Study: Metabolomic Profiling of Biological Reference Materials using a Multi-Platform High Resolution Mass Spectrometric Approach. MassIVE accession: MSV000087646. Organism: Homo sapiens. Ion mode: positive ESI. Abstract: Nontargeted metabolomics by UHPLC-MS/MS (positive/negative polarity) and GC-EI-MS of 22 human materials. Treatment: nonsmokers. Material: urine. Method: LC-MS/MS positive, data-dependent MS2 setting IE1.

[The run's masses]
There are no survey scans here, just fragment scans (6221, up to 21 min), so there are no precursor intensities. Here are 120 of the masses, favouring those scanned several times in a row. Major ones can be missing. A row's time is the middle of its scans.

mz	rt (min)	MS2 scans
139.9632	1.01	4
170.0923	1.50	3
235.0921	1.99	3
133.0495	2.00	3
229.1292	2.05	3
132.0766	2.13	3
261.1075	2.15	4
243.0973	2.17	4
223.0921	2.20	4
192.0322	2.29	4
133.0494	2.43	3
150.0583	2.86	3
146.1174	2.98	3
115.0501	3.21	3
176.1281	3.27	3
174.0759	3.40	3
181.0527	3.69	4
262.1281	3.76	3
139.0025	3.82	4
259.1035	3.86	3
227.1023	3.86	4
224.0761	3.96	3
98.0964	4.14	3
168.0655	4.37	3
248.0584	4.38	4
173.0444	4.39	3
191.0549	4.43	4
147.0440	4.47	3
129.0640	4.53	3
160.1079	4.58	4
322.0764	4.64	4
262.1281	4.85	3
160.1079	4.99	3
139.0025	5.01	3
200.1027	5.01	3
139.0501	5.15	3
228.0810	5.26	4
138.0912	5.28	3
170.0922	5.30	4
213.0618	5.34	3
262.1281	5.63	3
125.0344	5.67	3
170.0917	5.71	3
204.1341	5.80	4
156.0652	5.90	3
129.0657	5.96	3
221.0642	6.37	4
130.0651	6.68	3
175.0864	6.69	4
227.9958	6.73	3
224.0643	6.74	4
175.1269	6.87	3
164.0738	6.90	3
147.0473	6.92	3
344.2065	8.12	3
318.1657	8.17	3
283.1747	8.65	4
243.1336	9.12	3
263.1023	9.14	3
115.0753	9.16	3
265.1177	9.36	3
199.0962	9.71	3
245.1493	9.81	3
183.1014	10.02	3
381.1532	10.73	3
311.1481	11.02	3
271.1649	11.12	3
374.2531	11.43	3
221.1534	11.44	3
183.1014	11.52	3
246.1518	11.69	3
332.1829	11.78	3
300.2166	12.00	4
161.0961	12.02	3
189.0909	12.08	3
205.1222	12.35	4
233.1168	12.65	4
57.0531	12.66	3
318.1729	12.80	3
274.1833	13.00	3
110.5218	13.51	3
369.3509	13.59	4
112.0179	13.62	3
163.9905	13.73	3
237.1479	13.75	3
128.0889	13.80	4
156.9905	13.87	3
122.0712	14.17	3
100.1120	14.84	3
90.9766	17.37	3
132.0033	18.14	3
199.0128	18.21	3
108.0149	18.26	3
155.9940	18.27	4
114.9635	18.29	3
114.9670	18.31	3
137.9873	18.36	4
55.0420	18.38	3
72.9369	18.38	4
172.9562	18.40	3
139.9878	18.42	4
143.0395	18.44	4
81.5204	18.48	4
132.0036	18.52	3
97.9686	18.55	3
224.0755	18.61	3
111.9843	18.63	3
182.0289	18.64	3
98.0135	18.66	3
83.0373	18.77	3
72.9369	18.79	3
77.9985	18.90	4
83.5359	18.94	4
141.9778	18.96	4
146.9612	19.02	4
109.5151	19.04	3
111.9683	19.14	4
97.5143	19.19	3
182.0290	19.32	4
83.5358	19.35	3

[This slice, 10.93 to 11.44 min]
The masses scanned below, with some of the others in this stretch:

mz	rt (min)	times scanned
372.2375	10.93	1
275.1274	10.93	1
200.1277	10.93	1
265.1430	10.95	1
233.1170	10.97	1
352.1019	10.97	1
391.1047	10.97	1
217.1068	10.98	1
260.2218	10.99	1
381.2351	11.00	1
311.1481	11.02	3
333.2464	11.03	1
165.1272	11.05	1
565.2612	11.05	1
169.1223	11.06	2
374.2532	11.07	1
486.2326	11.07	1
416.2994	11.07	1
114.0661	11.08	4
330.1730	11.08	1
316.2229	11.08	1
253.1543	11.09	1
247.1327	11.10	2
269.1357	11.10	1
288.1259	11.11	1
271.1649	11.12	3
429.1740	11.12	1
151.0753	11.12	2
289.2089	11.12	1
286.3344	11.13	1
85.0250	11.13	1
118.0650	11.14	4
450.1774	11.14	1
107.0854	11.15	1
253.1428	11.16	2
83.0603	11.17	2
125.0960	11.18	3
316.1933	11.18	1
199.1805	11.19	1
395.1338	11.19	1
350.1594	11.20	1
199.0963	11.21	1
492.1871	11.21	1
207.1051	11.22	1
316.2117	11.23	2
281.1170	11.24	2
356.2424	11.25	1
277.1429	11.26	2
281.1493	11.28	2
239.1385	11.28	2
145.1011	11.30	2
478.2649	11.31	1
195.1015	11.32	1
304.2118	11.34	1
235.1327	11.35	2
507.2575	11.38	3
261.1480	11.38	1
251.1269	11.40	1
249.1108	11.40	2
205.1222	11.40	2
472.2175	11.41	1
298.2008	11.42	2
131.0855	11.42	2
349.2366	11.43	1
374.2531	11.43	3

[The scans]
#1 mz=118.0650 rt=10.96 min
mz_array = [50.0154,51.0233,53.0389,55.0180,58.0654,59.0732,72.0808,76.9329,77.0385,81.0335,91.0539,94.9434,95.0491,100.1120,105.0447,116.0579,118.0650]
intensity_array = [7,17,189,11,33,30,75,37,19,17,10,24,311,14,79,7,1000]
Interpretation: The ion is C8H8N+.

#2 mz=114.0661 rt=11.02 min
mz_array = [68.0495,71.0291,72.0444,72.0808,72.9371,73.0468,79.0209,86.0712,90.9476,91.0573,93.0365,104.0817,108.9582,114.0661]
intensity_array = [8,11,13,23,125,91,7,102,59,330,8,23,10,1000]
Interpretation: Best ion formula, uncertain: C4H8N3O+. This spectrum alone may not be enough to confirm it.

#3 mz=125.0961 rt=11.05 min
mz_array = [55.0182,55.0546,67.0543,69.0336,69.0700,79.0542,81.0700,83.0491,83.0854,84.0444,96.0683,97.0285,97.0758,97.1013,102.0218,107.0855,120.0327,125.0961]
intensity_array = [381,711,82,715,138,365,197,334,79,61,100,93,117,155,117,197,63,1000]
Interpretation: The ion is C8H13O+. May be an in-source fragment.
Peak assignments:
  125.0961 precursor
  107.0855 C8H11+ (H2O lost)
  97.1013 C7H13+ (CO lost)
  83.0854 C6H11+ (C2H2O lost)
  83.0491 C5H7O+ (C3H6 lost)
  81.0700 C6H9+ (C2H4O lost)
  79.0542 C6H7+ (C2H6O lost)
  69.0700 C5H9+ (C3H4O lost)
  69.0336 C4H5O+ (C4H8 lost)
  67.0543 C5H7+ (C3H6O lost)
  55.0546 C4H7+ (C4H6O lost)
  55.0182 C3H3O+ (C5H10 lost)

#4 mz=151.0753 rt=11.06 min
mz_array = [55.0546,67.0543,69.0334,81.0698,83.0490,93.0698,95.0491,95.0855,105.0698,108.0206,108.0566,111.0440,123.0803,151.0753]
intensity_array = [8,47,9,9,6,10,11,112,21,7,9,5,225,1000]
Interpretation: The ion is C9H11O2+.
Peak assignments:
  151.0753 precursor
  123.0803 C8H11O+ (CO lost)
  105.0698 C8H9+ (CH2O2 lost)
  95.0855 C7H11+ (C2O2 lost)
  95.0491 C6H7O+ (C3H4O lost)
  93.0698 C7H9+ (C2H2O2 lost)
  81.0698 C6H9+ (C3H2O2 lost)
  69.0334 C4H5O+ (C5H6O lost)
  67.0543 C5H7+ (C4H4O2 lost)

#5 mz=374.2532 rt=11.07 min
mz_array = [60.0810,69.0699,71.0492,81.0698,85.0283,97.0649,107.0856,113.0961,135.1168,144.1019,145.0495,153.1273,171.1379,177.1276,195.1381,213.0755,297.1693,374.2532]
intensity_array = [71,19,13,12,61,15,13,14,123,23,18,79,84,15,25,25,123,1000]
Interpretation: [M+H]+ of CAR 12:1;O2, C19H35NO6 (rule-based lipid annotation). The places of the oxygens and of any double bond are not determined.
Peak assignments:
  374.2532 precursor
  297.1693 C16H25O5+
  195.1381 C12H19O2+
  177.1276 C12H17O+
  171.1379 C10H19O2+
  153.1273 C10H17O+
  145.0495 C6H9O4+
  144.1019 C7H14NO2+
  135.1168 C10H15+
  113.0961 C7H13O+
  107.0856 C8H11+
  97.0649 C6H9O+
  85.0283 C4H5O2+
  81.0698 C6H9+
  71.0492 C4H7O+
  69.0699 C5H9+
  60.0810 C3H10N+

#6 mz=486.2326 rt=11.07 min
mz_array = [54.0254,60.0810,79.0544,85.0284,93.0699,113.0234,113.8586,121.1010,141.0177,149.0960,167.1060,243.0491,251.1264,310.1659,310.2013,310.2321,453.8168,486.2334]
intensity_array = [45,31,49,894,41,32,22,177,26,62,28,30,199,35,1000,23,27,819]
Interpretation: The ion is C23H36NO10+.
Peak assignments:
  486.2334 precursor
  310.2013 C17H28NO4+
  149.0960 C10H13O+
  121.1010 C9H13+
  93.0699 C7H9+
  85.0284 C4H5O2+
  79.0544 C6H7+

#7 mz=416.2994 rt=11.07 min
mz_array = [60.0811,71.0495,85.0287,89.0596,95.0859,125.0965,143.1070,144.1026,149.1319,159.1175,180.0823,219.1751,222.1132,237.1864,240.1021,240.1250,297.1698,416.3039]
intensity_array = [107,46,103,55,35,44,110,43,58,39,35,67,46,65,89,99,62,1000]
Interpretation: Level 3: CAR 15:1;O2 | C22H41NO6 | [M+H]+.
Peak assignments:
  416.3039 precursor
  222.1132 C12H16NO3+
  219.1751 C15H23O+
  159.1175 C12H15+
  149.1319 C11H17+
  144.1026 C7H14NO2+
  143.1070 C8H15O2+
  125.0965 C8H13O+
  95.0859 C7H11+
  85.0287 C4H5O2+
  71.0495 C4H7O+
  60.0811 C3H10N+

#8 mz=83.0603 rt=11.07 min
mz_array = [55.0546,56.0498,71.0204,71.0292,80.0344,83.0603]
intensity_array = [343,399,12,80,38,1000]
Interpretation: Ion C4H7N2+, likely [M+H]+ of C4H6N2; structure open.

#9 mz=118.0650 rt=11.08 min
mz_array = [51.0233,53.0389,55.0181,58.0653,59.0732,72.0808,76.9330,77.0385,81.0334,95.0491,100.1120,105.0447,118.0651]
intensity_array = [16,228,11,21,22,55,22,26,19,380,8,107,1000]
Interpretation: The ion is C8H8N+.

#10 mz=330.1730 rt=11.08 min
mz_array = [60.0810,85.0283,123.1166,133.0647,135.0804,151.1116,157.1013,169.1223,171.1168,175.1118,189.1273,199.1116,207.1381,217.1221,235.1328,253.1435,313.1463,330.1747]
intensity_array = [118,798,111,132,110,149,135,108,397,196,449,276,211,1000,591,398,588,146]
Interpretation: Best ion formula, uncertain: C16H28NO4S+.
Peak assignments:
  330.1747 precursor
  313.1463 C16H25O4S+ (NH3 lost)
  253.1435 C14H21O4+ (C2H7NS lost)
  235.1328 C14H19O3+
  217.1221 C14H17O2+
  207.1381 C13H19O2+
  199.1116 C14H15O+
  189.1273 C13H17O+
  175.1118 C12H15O+
  171.1168 C13H15+
  169.1223 C10H17O2+
  157.1013 C12H13+
  151.1116 C10H15O+
  135.0804 C9H11O+
  133.0647 C9H9O+
  123.1166 C9H15+
  85.0283 C4H5O2+
  60.0810 C3H10N+

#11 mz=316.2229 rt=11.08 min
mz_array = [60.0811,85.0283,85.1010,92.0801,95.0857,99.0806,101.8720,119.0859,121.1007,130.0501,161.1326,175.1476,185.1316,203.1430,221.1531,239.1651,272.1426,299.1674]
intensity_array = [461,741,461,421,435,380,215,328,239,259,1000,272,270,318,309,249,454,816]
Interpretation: By mass alone: 161.1326 C12H17+, 130.0501 C5H8NO3+, 121.1007 C9H13+, 99.0806 C6H11O+, 95.0857 C7H11+, 85.1010 C6H13+, 85.0283 C4H5O2+, 60.0811 C3H10N+.

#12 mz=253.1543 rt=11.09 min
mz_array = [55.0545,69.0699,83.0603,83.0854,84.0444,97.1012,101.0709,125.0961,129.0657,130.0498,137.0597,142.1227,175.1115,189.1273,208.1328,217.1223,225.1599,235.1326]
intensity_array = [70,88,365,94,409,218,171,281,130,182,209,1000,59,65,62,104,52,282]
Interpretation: Best ion formula, uncertain: C13H21N2O3+.
Peak assignments:
  225.1599 C12H21N2O2+ (CO lost)
  208.1328 C12H18NO2+ (CH3NO lost)
  175.1115 C12H15O+ (CH6N2O2 lost)
  142.1227 C8H16NO+
  137.0597 C8H9O2+
  130.0498 C5H8NO3+
  129.0657 C5H9N2O2+
  125.0961 C8H13O+
  101.0709 C4H9N2O+
  97.1012 C7H13+
  84.0444 C4H6NO+
  83.0854 C6H11+
  83.0603 C4H7N2+
  69.0699 C5H9+
  55.0545 C4H7+

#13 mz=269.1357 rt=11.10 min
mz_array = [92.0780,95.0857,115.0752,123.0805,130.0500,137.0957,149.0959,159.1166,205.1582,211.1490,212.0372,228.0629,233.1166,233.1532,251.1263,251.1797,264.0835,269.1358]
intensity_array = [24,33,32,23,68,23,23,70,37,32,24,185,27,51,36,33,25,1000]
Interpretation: Mass differences fit H2O to 251.1263. By mass alone: 159.1166 C12H15+, 115.0752 C6H11O2+, 95.0857 C7H11+.

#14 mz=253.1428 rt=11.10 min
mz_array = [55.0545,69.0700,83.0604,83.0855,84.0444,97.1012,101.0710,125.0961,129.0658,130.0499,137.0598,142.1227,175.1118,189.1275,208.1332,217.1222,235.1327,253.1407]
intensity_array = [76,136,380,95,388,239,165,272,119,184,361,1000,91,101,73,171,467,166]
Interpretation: The ion is C14H21O4+. This ion alone may not settle the call. Some main peaks are unassigned, so the spectrum may be mixed.

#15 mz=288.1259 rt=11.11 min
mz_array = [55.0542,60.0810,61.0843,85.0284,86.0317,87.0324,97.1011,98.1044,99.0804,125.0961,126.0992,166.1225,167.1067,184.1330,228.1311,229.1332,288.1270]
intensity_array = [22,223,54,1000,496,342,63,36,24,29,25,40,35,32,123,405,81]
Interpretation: By mass alone: 97.1011 C7H13+, 85.0284 C4H5O2+, 60.0810 C3H10N+.

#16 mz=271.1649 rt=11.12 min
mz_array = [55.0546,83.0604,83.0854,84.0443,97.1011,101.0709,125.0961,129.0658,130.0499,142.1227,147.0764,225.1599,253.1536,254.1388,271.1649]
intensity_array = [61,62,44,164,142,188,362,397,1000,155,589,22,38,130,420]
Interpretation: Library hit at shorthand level: FA 8:1 amide of glutamine | C13H22N2O4 | [M+H]+. The chain is known only by its carbons and double bonds. Belongs to N-acyl amide.
Peak assignments:
  271.1649 precursor
  254.1388 C13H20NO4+ (NH3 lost)
  253.1536 C13H21N2O3+ (H2O lost)
  225.1599 C12H21N2O2+ (CH2O2 lost)
  147.0764 C5H11N2O3+
  142.1227 C8H16NO+
  130.0499 C5H8NO3+
  129.0658 C5H9N2O2+
  125.0961 C8H13O+
  101.0709 C4H9N2O+
  97.1011 C7H13+
  84.0443 C4H6NO+
  83.0854 C6H11+
  83.0604 C4H7N2+
  55.0546 C4H7+

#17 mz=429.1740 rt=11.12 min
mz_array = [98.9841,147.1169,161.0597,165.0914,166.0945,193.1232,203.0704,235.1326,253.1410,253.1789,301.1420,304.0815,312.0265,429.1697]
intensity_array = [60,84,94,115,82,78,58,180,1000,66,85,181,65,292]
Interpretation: By mass alone: 165.0914 C10H13O2+, 147.1169 C11H15+. Candidate ion formulas, none certain: C19H26N4NaO6+ 0.10.

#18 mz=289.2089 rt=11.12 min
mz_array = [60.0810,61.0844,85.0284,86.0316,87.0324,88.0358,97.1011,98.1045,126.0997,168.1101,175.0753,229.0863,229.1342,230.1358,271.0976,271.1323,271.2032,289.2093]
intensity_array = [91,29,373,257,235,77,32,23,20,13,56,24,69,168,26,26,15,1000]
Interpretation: Mass differences fit C3H9N to 230.1358. By mass alone: 85.0284 C4H5O2+, 60.0810 C3H10N+.

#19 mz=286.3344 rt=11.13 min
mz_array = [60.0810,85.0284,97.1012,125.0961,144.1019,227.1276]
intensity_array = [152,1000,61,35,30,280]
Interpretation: By mass alone: 85.0284 C4H5O2+, 60.0810 C3H10N+.

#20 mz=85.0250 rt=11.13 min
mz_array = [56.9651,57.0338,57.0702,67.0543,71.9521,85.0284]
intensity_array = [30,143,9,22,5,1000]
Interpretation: Unknown.

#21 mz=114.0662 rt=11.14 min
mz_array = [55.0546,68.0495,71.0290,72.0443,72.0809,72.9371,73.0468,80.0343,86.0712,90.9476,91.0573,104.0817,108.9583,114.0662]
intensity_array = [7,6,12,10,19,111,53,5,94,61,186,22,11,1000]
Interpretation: Best ion formula, uncertain: C4H8N3O+. This spectrum alone may not be enough to confirm it.

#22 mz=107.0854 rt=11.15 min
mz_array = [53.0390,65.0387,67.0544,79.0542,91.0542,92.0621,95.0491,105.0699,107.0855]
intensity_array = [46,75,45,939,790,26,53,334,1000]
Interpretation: The ion is C8H11+.
Peak assignments:
  107.0855 precursor
  91.0542 C7H7+ (CH4 lost)
  79.0542 C6H7+ (C2H4 lost)
  67.0544 C5H7+ (C3H4 lost)
  65.0387 C5H5+ (C3H6 lost)
  53.0390 C4H5+ (C4H6 lost)

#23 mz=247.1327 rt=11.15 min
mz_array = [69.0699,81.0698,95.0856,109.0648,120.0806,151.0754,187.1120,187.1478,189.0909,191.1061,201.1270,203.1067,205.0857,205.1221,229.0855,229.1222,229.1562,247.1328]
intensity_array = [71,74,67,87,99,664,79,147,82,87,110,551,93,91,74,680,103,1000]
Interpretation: Formula only (level 4): ion C15H19O3+; adduct uncertain.
Peak assignments:
  247.1328 precursor
  229.1222 C15H17O2+ (H2O lost)
  205.1221 C13H17O2+ (C2H2O lost)
  205.0857 C12H13O3+ (C3H6 lost)
  203.1067 C13H15O2+ (C2H4O lost)
  201.1270 C14H17O+ (CH2O2 lost)
  191.1061 C12H15O2+ (C3H4O lost)
  189.0909 C12H13O2+ (C3H6O lost)
  187.1120 C13H15O+ (C2H4O2 lost)
  151.0754 C9H11O2+ (C6H8O lost)
  109.0648 C7H9O+
  95.0856 C7H11+
  81.0698 C6H9+
  69.0699 C5H9+

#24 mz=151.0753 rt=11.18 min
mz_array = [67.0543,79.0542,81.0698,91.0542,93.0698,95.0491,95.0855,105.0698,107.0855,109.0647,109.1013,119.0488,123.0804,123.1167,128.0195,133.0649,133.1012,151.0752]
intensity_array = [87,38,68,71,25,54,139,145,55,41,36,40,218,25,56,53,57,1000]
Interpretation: The ion is C9H11O2+.
Peak assignments:
  151.0752 precursor
  133.0649 C9H9O+ (H2O lost)
  123.0804 C8H11O+ (CO lost)
  119.0488 C8H7O+ (CH4O lost)
  109.0647 C7H9O+ (C2H2O lost)
  107.0855 C8H11+ (CO2 lost)
  105.0698 C8H9+ (CH2O2 lost)
  95.0855 C7H11+ (C2O2 lost)
  95.0491 C6H7O+ (C3H4O lost)
  93.0698 C7H9+ (C2H2O2 lost)
  91.0542 C7H7+ (C2H4O2 lost)
  81.0698 C6H9+ (C3H2O2 lost)
  79.0542 C6H7+ (C3H4O2 lost)
  67.0543 C5H7+ (C4H4O2 lost)

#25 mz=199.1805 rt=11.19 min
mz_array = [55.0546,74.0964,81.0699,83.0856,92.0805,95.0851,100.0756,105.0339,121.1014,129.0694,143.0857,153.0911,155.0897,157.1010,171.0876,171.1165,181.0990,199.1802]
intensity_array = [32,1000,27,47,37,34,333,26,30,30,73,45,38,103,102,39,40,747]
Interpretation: Ion C11H23N2O+, likely [M+H]+ of C11H22N2O; structure open. Likely class: Organic carbonic acids and derivatives.
Peak assignments:
  199.1802 precursor
  100.0756 C5H10NO+ (C6H13N lost)
  83.0856 C6H11+
  74.0964 C4H12N+
Possible structures for C11H22N2O [M+H]+ (probability):
  3-cyclohexyl-1,1-diethylurea, CCN(CC)C(=O)NC1CCCCC1, p=27%
  other, p=73%

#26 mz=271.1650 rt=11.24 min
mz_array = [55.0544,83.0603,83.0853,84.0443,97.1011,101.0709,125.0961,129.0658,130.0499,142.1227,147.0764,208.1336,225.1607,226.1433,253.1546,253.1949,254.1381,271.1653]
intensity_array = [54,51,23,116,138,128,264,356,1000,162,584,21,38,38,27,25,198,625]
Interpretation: Lipid FA 8:1 amide of glutamine (C13H22N2O4, [M+H]+), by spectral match. Belongs to N-acyl amide.
Peak assignments:
  271.1653 precursor
  254.1381 C13H20NO4+ (NH3 lost)
  253.1546 C13H21N2O3+ (H2O lost)
  226.1433 C12H20NO3+ (CH3NO lost)
  208.1336 C12H18NO2+ (CH5NO2 lost)
  147.0764 C5H11N2O3+
  142.1227 C8H16NO+
  130.0499 C5H8NO3+
  129.0658 C5H9N2O2+
  125.0961 C8H13O+
  101.0709 C4H9N2O+
  97.1011 C7H13+
  84.0443 C4H6NO+
  83.0853 C6H11+
  83.0603 C4H7N2+
  55.0544 C4H7+

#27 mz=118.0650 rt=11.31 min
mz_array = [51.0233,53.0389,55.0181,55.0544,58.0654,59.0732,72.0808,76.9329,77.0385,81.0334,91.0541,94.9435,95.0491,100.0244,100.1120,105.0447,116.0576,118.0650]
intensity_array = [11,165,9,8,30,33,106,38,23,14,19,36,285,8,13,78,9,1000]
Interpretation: The ion is C8H8N+.

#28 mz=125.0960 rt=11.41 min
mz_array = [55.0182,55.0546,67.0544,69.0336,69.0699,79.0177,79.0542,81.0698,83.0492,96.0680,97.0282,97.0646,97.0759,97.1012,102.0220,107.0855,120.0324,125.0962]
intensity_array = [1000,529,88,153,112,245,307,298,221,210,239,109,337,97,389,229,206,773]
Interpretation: The ion is C8H13O+. May be an in-source fragment.
Peak assignments:
  125.0962 precursor
  107.0855 C8H11+ (H2O lost)
  97.1012 C7H13+ (CO lost)
  97.0646 C6H9O+ (C2H4 lost)
  83.0492 C5H7O+ (C3H6 lost)
  81.0698 C6H9+ (C2H4O lost)
  79.0542 C6H7+ (C2H6O lost)
  69.0699 C5H9+ (C3H4O lost)
  69.0336 C4H5O+ (C4H8 lost)
  67.0544 C5H7+ (C3H6O lost)
  55.0546 C4H7+ (C4H6O lost)
  55.0182 C3H3O+ (C5H10 lost)

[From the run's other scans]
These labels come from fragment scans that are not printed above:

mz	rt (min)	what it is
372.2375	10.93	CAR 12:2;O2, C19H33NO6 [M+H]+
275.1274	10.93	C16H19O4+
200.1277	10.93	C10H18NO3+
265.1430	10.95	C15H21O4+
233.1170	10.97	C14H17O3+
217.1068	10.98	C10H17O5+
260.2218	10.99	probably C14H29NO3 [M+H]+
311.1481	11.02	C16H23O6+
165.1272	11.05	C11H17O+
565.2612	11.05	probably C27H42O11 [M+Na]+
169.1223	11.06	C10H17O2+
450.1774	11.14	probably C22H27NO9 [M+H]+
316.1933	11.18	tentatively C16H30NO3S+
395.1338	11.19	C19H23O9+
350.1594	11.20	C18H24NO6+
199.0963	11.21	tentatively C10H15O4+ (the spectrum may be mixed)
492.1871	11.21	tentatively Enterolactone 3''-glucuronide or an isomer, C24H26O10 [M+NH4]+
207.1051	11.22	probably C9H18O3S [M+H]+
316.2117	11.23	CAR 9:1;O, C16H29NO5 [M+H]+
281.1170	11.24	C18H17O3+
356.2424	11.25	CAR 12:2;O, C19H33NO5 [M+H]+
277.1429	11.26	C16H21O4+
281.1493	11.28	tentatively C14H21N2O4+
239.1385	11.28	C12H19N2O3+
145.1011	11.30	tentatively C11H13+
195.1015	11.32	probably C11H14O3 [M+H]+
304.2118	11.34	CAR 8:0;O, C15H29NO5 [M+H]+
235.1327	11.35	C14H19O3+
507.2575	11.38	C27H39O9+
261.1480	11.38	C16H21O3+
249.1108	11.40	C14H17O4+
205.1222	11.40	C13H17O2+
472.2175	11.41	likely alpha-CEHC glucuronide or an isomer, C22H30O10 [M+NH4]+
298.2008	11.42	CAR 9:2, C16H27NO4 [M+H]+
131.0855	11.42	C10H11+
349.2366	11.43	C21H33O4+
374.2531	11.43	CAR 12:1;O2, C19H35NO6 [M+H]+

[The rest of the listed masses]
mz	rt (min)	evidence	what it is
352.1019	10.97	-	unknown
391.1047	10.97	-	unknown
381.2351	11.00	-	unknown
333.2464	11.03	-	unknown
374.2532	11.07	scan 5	CAR 12:1;O2, C19H35NO6 [M+H]+
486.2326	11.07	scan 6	C23H36NO10+
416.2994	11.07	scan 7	CAR 15:1;O2, C22H41NO6 [M+H]+
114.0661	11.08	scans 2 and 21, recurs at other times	tentatively C4H8N3O+ (perhaps background, or a peak's tail)
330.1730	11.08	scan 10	tentatively C16H28NO4S+
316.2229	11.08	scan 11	unknown
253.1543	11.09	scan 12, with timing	probably [M+H-H2O]+ of the molecule that gives 271.1649 (putatively FA 8:1 amide of glutamine)
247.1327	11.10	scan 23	C15H19O3+
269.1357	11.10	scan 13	unknown
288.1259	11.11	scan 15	unknown
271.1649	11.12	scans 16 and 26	putatively FA 8:1 amide of glutamine, C13H22N2O4 [M+H]+
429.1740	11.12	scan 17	unknown
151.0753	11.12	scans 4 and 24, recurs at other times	C9H11O2+ (perhaps background, or a peak's tail)
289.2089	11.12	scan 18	unknown
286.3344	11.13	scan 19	unknown
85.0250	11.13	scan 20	unknown
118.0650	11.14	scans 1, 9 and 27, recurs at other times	probably C8H8N+ (perhaps background, or a peak's tail)
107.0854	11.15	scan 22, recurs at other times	C8H11+ (perhaps background, or a peak's tail)
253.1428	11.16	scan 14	probably C14H21O4+ (the spectrum may be mixed)
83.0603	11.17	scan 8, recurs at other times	probably C4H6N2 [M+H]+ (perhaps background, or a peak's tail)
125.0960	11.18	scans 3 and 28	C8H13O+
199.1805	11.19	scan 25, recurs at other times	probably C11H22N2O [M+H]+ (perhaps background, or a peak's tail)
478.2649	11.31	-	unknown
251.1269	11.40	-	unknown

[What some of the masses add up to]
- At 11.12 min, 2 masses probably come from one molecule, putatively FA 8:1 amide of glutamine (C13H22N2O4): 271.1649 [M+H]+ and 253.1543 [M+H-H2O]+.